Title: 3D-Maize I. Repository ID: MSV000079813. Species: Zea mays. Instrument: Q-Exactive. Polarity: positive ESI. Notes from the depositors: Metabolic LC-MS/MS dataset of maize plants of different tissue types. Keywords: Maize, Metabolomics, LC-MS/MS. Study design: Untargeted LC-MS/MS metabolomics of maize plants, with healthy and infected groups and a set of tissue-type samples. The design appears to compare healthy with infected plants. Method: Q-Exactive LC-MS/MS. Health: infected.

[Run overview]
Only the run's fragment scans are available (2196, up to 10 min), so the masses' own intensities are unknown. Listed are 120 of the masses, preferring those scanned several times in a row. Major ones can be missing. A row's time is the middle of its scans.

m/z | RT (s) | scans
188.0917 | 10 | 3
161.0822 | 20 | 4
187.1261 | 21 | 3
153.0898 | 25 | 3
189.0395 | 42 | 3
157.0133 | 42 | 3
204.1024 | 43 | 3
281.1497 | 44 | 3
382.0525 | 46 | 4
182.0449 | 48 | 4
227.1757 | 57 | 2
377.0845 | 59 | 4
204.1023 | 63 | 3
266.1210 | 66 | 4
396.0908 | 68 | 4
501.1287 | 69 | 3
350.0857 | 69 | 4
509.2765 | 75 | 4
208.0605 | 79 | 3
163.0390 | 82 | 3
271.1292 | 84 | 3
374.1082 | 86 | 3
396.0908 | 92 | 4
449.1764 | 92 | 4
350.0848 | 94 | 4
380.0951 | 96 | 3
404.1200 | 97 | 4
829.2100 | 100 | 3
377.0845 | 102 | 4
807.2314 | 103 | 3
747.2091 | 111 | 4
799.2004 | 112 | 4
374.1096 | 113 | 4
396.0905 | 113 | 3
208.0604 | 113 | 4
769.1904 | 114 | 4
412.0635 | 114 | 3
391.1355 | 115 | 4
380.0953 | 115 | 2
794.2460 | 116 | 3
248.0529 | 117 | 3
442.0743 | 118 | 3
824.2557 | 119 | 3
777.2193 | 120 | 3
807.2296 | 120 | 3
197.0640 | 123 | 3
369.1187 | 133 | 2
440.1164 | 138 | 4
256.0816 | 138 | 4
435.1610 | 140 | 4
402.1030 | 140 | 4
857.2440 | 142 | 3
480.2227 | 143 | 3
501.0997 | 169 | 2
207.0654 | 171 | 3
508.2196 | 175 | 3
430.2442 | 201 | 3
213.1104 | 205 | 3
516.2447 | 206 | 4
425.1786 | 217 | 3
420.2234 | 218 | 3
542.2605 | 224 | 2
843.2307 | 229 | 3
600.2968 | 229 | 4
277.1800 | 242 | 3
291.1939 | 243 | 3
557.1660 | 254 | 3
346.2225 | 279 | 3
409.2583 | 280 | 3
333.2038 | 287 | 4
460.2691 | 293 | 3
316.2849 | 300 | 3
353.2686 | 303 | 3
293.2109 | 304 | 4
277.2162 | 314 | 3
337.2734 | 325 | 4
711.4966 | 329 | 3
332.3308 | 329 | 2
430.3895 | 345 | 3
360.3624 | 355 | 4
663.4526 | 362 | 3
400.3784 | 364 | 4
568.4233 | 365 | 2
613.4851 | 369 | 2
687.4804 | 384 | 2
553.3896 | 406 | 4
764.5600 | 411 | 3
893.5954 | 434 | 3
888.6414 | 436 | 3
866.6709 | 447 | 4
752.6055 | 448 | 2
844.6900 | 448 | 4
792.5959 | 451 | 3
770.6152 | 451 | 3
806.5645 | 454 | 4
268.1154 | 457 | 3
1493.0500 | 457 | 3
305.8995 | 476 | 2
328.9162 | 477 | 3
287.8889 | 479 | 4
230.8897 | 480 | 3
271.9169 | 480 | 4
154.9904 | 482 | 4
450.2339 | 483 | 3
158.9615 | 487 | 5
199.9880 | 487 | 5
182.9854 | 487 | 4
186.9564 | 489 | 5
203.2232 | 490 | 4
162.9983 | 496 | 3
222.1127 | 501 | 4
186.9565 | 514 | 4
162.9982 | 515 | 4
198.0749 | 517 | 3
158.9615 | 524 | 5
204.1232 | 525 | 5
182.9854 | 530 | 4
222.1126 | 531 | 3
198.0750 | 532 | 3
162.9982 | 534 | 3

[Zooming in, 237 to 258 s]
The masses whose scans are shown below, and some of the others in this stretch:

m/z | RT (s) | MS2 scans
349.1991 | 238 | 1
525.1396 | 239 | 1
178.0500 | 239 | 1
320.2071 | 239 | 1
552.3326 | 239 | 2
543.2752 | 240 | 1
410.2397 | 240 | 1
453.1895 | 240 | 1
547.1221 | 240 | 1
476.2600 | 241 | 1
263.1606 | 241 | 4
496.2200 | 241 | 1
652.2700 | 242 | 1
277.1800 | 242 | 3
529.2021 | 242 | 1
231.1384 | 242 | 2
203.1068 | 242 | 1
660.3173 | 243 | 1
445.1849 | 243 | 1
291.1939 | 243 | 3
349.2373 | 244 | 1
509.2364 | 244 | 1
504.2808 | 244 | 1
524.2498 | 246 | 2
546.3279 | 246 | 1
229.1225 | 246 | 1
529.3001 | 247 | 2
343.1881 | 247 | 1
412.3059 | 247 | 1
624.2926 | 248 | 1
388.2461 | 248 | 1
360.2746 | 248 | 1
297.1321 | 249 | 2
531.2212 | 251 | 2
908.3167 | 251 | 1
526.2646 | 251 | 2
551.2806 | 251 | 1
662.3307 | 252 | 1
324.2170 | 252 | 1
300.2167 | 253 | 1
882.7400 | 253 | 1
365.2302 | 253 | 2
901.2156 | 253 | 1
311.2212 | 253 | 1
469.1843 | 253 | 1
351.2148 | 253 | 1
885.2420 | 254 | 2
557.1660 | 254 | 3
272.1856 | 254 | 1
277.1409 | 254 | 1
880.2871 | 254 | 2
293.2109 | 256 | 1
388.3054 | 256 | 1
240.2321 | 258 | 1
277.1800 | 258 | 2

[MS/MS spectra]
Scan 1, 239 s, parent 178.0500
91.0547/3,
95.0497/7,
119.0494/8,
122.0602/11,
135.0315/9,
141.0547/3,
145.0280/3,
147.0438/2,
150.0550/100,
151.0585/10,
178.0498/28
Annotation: Composition C9H8NO3+; not identified further. (p = 1.00).
Assigned peaks:
  m/z 95.0497 C6H7O+ loss of C3HNO2
  m/z 119.0494 C8H7O+ loss of CHNO2
  m/z 122.0602 C7H8NO+ loss of C2O2
  m/z 150.0550 C8H8NO2+ loss of CO
  m/z 178.0498 precursor

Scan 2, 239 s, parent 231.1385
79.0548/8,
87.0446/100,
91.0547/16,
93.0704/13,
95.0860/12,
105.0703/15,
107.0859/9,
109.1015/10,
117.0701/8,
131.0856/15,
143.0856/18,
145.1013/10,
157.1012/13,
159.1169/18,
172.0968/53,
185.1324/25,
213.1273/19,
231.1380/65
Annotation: Composition C15H19O2+; not identified further. (p = 1.00).
Assigned peaks:
  m/z 79.0548 C6H7+
  m/z 87.0446 C4H7O2+
  m/z 91.0547 C7H7+
  m/z 93.0704 C7H9+
  m/z 95.0860 C7H11+
  m/z 105.0703 C8H9+
  m/z 107.0859 C8H11+
  m/z 109.1015 C8H13+
  m/z 117.0701 C9H9+
  m/z 131.0856 C10H11+
  m/z 143.0856 C11H11+ loss of C4H8O2
  m/z 145.1013 C11H13+ loss of C4H6O2
  m/z 157.1012 C12H13+ loss of C3H6O2
  m/z 159.1169 C12H15+ loss of C3H4O2
  m/z 185.1324 C14H17+ loss of CH2O2
  m/z 213.1273 C15H17O+ loss of H2O
  m/z 231.1380 precursor
Ranked candidates:
  Dehydrocostus lactone, C=C1C(=O)OC2C1CCC(=C)C1CCC(=C)C12 as [M+H]+: 8%
  Atractylenolide III, C=C1CCCC2(C)CC3(O)OC(=O)C(C)=C3CC12 as [M+H-H2O]+: 4%
  C=C1C(=O)OC2C1CCC1(C)C3CC3C(=C)C21 as [M+H]+: 3%
  none of these: 85%

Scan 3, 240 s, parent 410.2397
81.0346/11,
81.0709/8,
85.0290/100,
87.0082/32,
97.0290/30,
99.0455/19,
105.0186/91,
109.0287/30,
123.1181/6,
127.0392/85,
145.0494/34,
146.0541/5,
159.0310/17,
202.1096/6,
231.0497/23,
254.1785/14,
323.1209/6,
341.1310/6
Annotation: C18H36NO9+; most likely C18H32O9 as [M+NH4]+. No structure assigned. (p = 0.96).
Assigned peaks:
  m/z 81.0346 C5H5O+
  m/z 81.0709 C6H9+
  m/z 85.0290 C4H5O2+
  m/z 87.0082 C3H3O3+
  m/z 97.0290 C5H5O2+
  m/z 105.0186 C3H5O4+
  m/z 109.0287 C6H5O2+
  m/z 127.0392 C6H7O3+
  m/z 145.0494 C6H9O4+
  m/z 159.0310 C9H5NO2+•
Ranked candidates for C18H32O9 [M+NH4]+:
  CCCCCCCCCOC1OC(COC(=O)CC(=O)O)C(O)C(O)C1O (in silico): 13%
  none of these: 87%

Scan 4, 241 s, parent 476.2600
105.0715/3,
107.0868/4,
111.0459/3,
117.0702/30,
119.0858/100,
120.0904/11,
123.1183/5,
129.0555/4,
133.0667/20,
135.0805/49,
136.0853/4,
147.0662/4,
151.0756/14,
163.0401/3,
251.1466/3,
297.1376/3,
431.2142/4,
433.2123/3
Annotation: Low-mass fragments fit 119.0858 C9H11+, 117.0702 C9H9+. No confident formula. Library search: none.

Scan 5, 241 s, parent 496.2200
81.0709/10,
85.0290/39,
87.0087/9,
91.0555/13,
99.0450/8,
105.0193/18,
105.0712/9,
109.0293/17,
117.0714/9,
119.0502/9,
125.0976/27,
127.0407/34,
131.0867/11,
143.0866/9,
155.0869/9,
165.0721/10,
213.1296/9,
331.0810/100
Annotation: Low-mass fragments fit 109.0293 C6H5O2+, 99.0450 C5H7O2+, 85.0290 C4H5O2+. No confident formula. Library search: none.

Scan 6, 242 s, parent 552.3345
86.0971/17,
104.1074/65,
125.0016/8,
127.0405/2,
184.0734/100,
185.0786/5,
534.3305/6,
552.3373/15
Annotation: Low-mass fragments fit 104.1074 C5H14NO+, 86.0971 C5H12N+. Commonly read as 104.1074 (choline), though other structures fit. No confident formula. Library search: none.

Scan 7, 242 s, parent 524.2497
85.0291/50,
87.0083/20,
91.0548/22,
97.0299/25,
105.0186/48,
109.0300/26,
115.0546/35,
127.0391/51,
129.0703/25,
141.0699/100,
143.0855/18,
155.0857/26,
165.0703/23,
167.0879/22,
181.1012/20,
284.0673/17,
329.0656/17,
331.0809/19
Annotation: Best ion formula, uncertain: C26H38NO10+. (p = 0.82).
Assigned peaks:
  m/z 85.0291 C4H5O2+
  m/z 87.0083 C3H3O3+
  m/z 91.0548 C7H7+
  m/z 105.0186 C3H5O4+
  m/z 115.0546 C9H7+
  m/z 127.0391 C6H7O3+
  m/z 129.0703 C10H9+
  m/z 141.0699 C11H9+
  m/z 143.0855 C11H11+
  m/z 155.0857 C12H11+
  m/z 165.0703 C13H9+
  m/z 181.1012 C14H13+
  m/z 284.0673 C16H12O5+•

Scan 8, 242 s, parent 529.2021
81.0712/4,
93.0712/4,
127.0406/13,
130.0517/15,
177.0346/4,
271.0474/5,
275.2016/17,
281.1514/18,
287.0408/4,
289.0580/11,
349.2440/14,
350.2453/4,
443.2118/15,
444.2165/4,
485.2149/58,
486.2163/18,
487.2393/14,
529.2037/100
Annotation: Best ion formula, uncertain: C26H34NaO10+. Another ion of the same compound would help confirm this.

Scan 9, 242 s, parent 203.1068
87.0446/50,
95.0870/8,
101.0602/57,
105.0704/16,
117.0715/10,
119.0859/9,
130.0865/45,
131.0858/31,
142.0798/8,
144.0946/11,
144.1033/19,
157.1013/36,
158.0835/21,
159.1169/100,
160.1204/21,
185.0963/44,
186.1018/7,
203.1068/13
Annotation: Composition C13H15O2+; not identified further. (p = 0.99).
Assigned peaks:
  m/z 87.0446 C4H7O2+
  m/z 101.0602 C5H9O2+
  m/z 105.0704 C8H9+ loss of C5H6O2
  m/z 119.0859 C9H11+ loss of C4H4O2
  m/z 131.0858 C10H11+ loss of C3H4O2
  m/z 144.0946 C11H12+•
  m/z 157.1013 C12H13+ loss of CH2O2
  m/z 159.1169 C12H15+ loss of CO2
  m/z 185.0963 C13H13O+ loss of H2O
  m/z 203.1068 precursor

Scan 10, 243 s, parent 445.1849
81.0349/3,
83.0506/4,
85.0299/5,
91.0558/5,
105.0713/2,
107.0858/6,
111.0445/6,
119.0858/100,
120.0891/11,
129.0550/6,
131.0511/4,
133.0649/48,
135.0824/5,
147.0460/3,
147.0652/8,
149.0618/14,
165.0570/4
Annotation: Low-mass fragments fit 129.0550 C6H9O3+, 119.0858 C9H11+, 111.0445 C6H7O2+, 107.0858 C8H11+. No confident formula. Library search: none.

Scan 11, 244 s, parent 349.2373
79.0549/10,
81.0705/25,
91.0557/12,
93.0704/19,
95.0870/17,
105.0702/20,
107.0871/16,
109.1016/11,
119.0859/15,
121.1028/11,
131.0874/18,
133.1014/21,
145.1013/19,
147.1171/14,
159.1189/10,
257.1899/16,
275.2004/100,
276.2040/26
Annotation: Composition C21H33O4+; not identified further. (p = 1.00).
Assigned peaks:
  m/z 79.0549 C6H7+
  m/z 81.0705 C6H9+
  m/z 93.0704 C7H9+
  m/z 105.0702 C8H9+
  m/z 109.1016 C8H13+
  m/z 119.0859 C9H11+
  m/z 133.1014 C10H13+
  m/z 145.1013 C11H13+
  m/z 147.1171 C11H15+
  m/z 257.1899 C18H25O+ loss of C3H8O3
  m/z 275.2004 C18H27O2+ loss of C3H6O2
Ranked candidates for C21H34O5 [M+H-H2O]+:
  CCC=CCC1C(=O)C=CC1CCCCCCCC(=O)OCC(O)CO: 38%
  none of these: 62%

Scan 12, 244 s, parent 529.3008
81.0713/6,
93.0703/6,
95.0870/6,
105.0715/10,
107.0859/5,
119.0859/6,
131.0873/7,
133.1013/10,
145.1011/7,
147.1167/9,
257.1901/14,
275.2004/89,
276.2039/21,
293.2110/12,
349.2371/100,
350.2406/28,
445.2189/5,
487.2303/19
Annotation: C27H45O10+; most likely C27H44O10 as [M+H]+. No structure assigned. (p = 0.95).
Assigned peaks:
  m/z 93.0703 C7H9+
  m/z 107.0859 C8H11+
  m/z 119.0859 C9H11+
  m/z 133.1013 C10H13+
  m/z 145.1011 C11H13+
  m/z 147.1167 C11H15+
  m/z 257.1901 C18H25O+
  m/z 275.2004 C18H27O2+
  m/z 293.2110 C18H29O3+
  m/z 349.2371 C21H33O4+
Ranked candidates for C27H44O10 [M+H]+:
  CCC=CCC1C(=O)C=CC1CCCCCCCC(=O)OCC(O)COC1OC(CO)C(O)C(O)C1O: 13%
  none of these: 87%

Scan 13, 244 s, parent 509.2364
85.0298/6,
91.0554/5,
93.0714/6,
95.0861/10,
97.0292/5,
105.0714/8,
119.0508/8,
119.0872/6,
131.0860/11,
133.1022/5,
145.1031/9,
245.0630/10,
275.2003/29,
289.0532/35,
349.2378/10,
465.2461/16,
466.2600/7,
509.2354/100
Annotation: C24H38NaO10+; most likely C24H38O10 as [M+Na]+. No structure assigned. This scan alone may not settle the call. (p = 0.90).
Assigned peaks:
  m/z 91.0554 C7H7+
  m/z 95.0861 C7H11+
  m/z 97.0292 C5H5O2+
  m/z 131.0860 C10H11+
  m/z 133.1022 C10H13+
  m/z 245.0630 C8H14NaO7+
  m/z 275.2003 C18H27O2+
  m/z 289.0532 C9H14NaO9+
  m/z 349.2378 C21H33O4+
  m/z 465.2461 C23H38NaO8+ loss of CO2
  m/z 509.2354 precursor

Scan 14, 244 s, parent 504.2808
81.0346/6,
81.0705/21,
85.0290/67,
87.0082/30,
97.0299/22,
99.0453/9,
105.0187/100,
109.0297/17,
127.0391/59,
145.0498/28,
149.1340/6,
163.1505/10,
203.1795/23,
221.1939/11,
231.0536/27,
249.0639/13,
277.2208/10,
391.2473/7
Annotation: Elutes with scan 13, and the two masses fit one molecule, C24H38O10, as [M+Na]+ there and [M+NH4]+ here. The ion is then C24H42NO10+.
Assigned peaks:
  m/z 81.0346 C5H5O+
  m/z 81.0705 C6H9+
  m/z 85.0290 C4H5O2+
  m/z 87.0082 C3H3O3+
  m/z 105.0187 C3H5O4+
  m/z 127.0391 C6H7O3+
  m/z 145.0498 C6H9O4+
  m/z 203.1795 C15H23+
  m/z 231.0536 C12H9NO4+•
  m/z 249.0639 C12H11NO5+•
  m/z 391.2473 C23H35O5+

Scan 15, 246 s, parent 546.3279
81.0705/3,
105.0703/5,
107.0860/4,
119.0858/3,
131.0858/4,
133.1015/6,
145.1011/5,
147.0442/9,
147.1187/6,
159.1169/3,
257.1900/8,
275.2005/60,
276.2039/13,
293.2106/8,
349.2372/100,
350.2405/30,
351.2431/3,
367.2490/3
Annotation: Comes out with scan 12, and the two masses fit one molecule, C27H44O10, as [M+H]+ there and [M+NH4]+ here. The ion is then C27H48NO10+.
Assigned peaks:
  m/z 105.0703 C8H9+
  m/z 133.1015 C10H13+
  m/z 145.1011 C11H13+
  m/z 147.0442 C9H7O2+
  m/z 257.1900 C18H25O+
  m/z 275.2005 C18H27O2+
  m/z 293.2106 C18H29O3+
  m/z 349.2372 C21H33O4+

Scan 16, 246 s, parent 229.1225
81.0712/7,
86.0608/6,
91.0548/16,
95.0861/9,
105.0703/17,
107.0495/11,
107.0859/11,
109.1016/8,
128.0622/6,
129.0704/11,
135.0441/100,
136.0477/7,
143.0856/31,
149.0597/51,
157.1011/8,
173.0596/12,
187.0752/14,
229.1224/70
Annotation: Composition C15H17O2+; not identified further. (p = 0.99).
Assigned peaks:
  m/z 91.0548 C7H7+
  m/z 95.0861 C7H11+
  m/z 105.0703 C8H9+
  m/z 107.0495 C7H7O+
  m/z 107.0859 C8H11+
  m/z 109.1016 C8H13+
  m/z 129.0704 C10H9+
  m/z 135.0441 C8H7O2+ loss of C7H10
  m/z 143.0856 C11H11+ loss of C4H6O2
  m/z 149.0597 C9H9O2+ loss of C6H8
  m/z 157.1011 C12H13+ loss of C3H4O2
  m/z 173.0596 C11H9O2+ loss of C4H8
  m/z 187.0752 C12H11O2+ loss of C3H6
  m/z 229.1224 precursor

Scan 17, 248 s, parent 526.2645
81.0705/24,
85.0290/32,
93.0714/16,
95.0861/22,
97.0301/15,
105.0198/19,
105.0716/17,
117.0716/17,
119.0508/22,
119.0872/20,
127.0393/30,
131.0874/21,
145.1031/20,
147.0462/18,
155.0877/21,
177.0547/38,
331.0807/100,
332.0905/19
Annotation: Low-mass fragments fit 127.0393 C6H7O3+, 95.0861 C7H11+, 85.0290 C4H5O2+, 81.0705 C6H9+. No confident formula. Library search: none.

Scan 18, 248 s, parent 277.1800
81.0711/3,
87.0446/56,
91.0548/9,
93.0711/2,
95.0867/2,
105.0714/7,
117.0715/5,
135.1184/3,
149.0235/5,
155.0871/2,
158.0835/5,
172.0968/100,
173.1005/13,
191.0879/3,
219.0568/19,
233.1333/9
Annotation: Best ion formula, uncertain: C17H25O3+. The call may need more than this one scan. Much of the strong signal is not assigned to this ion.

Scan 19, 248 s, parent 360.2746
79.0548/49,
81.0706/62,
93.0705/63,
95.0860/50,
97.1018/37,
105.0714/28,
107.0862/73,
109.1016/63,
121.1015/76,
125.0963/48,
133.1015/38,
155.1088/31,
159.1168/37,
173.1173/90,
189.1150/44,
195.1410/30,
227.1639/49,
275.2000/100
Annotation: Composition C19H38NO5+; not identified further. (p = 0.94).
Assigned peaks:
  m/z 79.0548 C6H7+
  m/z 81.0706 C6H9+
  m/z 93.0705 C7H9+
  m/z 95.0860 C7H11+
  m/z 97.1018 C7H13+
  m/z 107.0862 C8H11+
  m/z 109.1016 C8H13+
  m/z 121.1015 C9H13+
  m/z 125.0963 C8H13O+
  m/z 133.1015 C10H13+
  m/z 159.1168 C12H15+
  m/z 173.1173 C9H17O3+
  m/z 189.1150 C12H15NO+•
  m/z 227.1639 C13H23O3+
  m/z 275.2000 C18H27O2+

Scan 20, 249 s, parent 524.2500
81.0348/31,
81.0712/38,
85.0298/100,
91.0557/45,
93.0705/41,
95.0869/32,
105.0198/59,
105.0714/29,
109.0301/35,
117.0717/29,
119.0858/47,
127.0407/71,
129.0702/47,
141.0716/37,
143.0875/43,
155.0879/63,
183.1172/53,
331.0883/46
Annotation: Composition C26H38NO10+; not identified further.

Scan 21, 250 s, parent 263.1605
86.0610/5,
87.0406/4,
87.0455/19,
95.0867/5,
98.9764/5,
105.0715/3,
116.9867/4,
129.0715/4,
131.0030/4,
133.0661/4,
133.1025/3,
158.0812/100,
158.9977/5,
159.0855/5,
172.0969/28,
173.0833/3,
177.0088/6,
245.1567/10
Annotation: Best ion formula, uncertain: C11H23N2O5+. This scan alone may not settle the call. (p = 0.78).
Assigned peaks:
  m/z 86.0610 C4H8NO+
  m/z 158.0812 C7H12NO3+
  m/z 172.0969 C8H14NO3+ loss of C3H9NO2

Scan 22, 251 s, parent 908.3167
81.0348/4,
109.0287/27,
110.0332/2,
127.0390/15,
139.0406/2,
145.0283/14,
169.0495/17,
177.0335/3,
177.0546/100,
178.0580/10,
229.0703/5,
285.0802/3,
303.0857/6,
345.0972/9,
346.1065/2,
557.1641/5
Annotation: C42H54NO21+; most likely C42H50O21 as [M+NH4]+. No structure assigned. (p = 0.91). Class: Carboxylic acids and derivatives.
Assigned peaks:
  m/z 109.0287 C6H5O2+
  m/z 127.0390 C6H7O3+
  m/z 145.0283 C9H5O2+
  m/z 169.0495 C8H9O4+
  m/z 177.0546 C10H9O3+
  m/z 229.0703 C10H13O6+
  m/z 303.0857 C16H15O6+
  m/z 345.0972 C18H17O7+
  m/z 557.1641 C28H29O12+

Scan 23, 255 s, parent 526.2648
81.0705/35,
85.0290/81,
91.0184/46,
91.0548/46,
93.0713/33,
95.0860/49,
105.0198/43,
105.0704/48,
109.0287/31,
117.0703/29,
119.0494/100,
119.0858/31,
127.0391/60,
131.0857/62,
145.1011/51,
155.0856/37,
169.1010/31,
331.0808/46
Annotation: C26H40NO10+; most likely C26H36O10 as [M+NH4]+. No structure assigned. (p = 0.92).
Assigned peaks:
  m/z 81.0705 C6H9+
  m/z 85.0290 C4H5O2+
  m/z 91.0548 C7H7+
  m/z 95.0860 C7H11+
  m/z 105.0704 C8H9+
  m/z 109.0287 C6H5O2+
  m/z 117.0703 C9H9+
  m/z 119.0494 C8H7O+
  m/z 119.0858 C9H11+
  m/z 127.0391 C6H7O3+
  m/z 131.0857 C10H11+
  m/z 145.1011 C11H13+
  m/z 155.0856 C12H11+
  m/z 169.1010 C13H13+

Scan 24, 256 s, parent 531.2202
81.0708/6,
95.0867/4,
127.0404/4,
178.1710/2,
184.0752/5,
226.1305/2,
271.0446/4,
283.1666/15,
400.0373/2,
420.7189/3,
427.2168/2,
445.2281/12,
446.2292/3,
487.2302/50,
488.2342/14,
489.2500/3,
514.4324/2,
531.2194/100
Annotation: Appears at about the same time as scan 23, and together they fit one molecule, C26H36O10, as [M+NH4]+ there and [M+Na]+ here. So this ion is probably C26H36NaO10+.
Assigned peaks:
  m/z 81.0708 C6H9+
  m/z 95.0867 C7H11+
  m/z 271.0446 C11H11O8+
  m/z 283.1666 C17H24NaO2+
  m/z 487.2302 C25H36NaO8+ loss of CO2
  m/z 531.2194 precursor

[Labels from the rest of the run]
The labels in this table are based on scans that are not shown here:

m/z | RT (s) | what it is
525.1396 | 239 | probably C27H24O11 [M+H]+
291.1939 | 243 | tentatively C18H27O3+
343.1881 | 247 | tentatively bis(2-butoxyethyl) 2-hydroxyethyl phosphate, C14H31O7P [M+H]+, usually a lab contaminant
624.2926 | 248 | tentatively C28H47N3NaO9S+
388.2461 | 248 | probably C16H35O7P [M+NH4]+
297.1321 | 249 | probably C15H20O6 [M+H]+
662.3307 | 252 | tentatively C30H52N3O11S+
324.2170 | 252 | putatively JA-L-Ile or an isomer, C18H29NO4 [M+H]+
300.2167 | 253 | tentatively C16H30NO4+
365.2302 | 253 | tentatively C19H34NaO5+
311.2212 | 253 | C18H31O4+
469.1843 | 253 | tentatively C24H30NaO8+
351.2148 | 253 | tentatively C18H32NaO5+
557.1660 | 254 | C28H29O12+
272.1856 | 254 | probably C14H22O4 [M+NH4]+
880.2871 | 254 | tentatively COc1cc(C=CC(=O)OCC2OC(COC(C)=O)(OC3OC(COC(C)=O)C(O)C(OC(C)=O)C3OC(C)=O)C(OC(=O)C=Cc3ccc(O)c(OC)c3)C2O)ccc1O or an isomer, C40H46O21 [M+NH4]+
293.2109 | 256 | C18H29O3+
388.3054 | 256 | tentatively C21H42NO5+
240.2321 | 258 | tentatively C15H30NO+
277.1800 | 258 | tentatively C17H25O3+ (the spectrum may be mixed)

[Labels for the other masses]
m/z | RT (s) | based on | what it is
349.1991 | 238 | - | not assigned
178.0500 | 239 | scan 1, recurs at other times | C9H8NO3+ (perhaps background, or a peak's tail)
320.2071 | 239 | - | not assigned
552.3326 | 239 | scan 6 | not assigned
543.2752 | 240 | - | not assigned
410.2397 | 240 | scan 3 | probably C18H32O9 [M+NH4]+
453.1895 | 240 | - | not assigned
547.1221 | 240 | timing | probably [M+Na]+ of the molecule that gives 525.1396 (C27H24O11)
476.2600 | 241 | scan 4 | not assigned
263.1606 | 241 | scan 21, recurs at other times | tentatively C11H23N2O5+ (perhaps background, or a peak's tail)
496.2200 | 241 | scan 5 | not assigned
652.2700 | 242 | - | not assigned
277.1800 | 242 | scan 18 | tentatively C17H25O3+ (the spectrum may be mixed)
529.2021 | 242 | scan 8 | tentatively C26H34NaO10+
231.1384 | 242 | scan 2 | C15H19O2+
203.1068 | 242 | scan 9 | C13H15O2+
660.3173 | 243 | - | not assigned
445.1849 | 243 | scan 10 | not assigned
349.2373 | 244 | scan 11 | C21H33O4+
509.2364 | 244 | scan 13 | probably C24H38O10 [M+Na]+
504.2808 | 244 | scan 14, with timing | probably [M+NH4]+ of the molecule that gives 509.2364 (C24H38O10)
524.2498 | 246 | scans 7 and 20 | tentatively C26H38NO10+
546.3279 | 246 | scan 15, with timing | probably [M+NH4]+ of the molecule that gives 529.3001 (C27H44O10)
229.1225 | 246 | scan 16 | C15H17O2+
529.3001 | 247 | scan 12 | probably C27H44O10 [M+H]+
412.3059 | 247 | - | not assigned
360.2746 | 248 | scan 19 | C19H38NO5+
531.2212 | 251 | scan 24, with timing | probably [M+Na]+ of the molecule that gives 526.2646 (C26H36O10)
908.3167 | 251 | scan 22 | probably C42H50O21 [M+NH4]+
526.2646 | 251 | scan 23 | probably C26H36O10 [M+NH4]+
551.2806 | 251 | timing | probably [M+Na]+ of the molecule that gives 529.3001 (C27H44O10)
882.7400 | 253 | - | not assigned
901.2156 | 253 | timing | probably [M+K]+ of the molecule that gives 880.2871 (C40H46O21)
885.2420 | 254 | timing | probably [M+Na]+ of the molecule that gives 880.2871 (C40H46O21)
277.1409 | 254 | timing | probably [M+Na]+ of the molecule that gives 272.1856 (C14H22O4)

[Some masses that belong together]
- At 239 s, 2 masses probably come from one molecule, C27H24O11: 525.1396 [M+H]+ and 547.1221 [M+Na]+.
- At 244 s, 2 masses probably come from one molecule, C24H38O10: 509.2364 [M+Na]+ and 504.2808 [M+NH4]+.
- At 247 s, 3 masses probably come from one molecule, C27H44O10: 529.3001 [M+H]+, 551.2806 [M+Na]+ and 546.3279 [M+NH4]+.
- At 251 s, 2 masses probably come from one molecule, C26H36O10: 526.2646 [M+NH4]+ and 531.2212 [M+Na]+.
- At 254 s, 2 masses probably come from one molecule, C14H22O4: 272.1856 [M+NH4]+ and 277.1409 [M+Na]+.
- At 254 s, 3 masses probably come from one molecule, tentatively COc1cc(C=CC(=O)OCC2OC(COC(C)=O)(OC3OC(COC(C)=O)C(O)C(OC(C)=O)C3OC(C)=O)C(OC(=O)C=Cc3ccc(O)c(OC)c3)C2O)ccc1O or an isomer (C40H46O21): 880.2871 [M+NH4]+, 885.2420 [M+Na]+ and 901.2156 [M+K]+.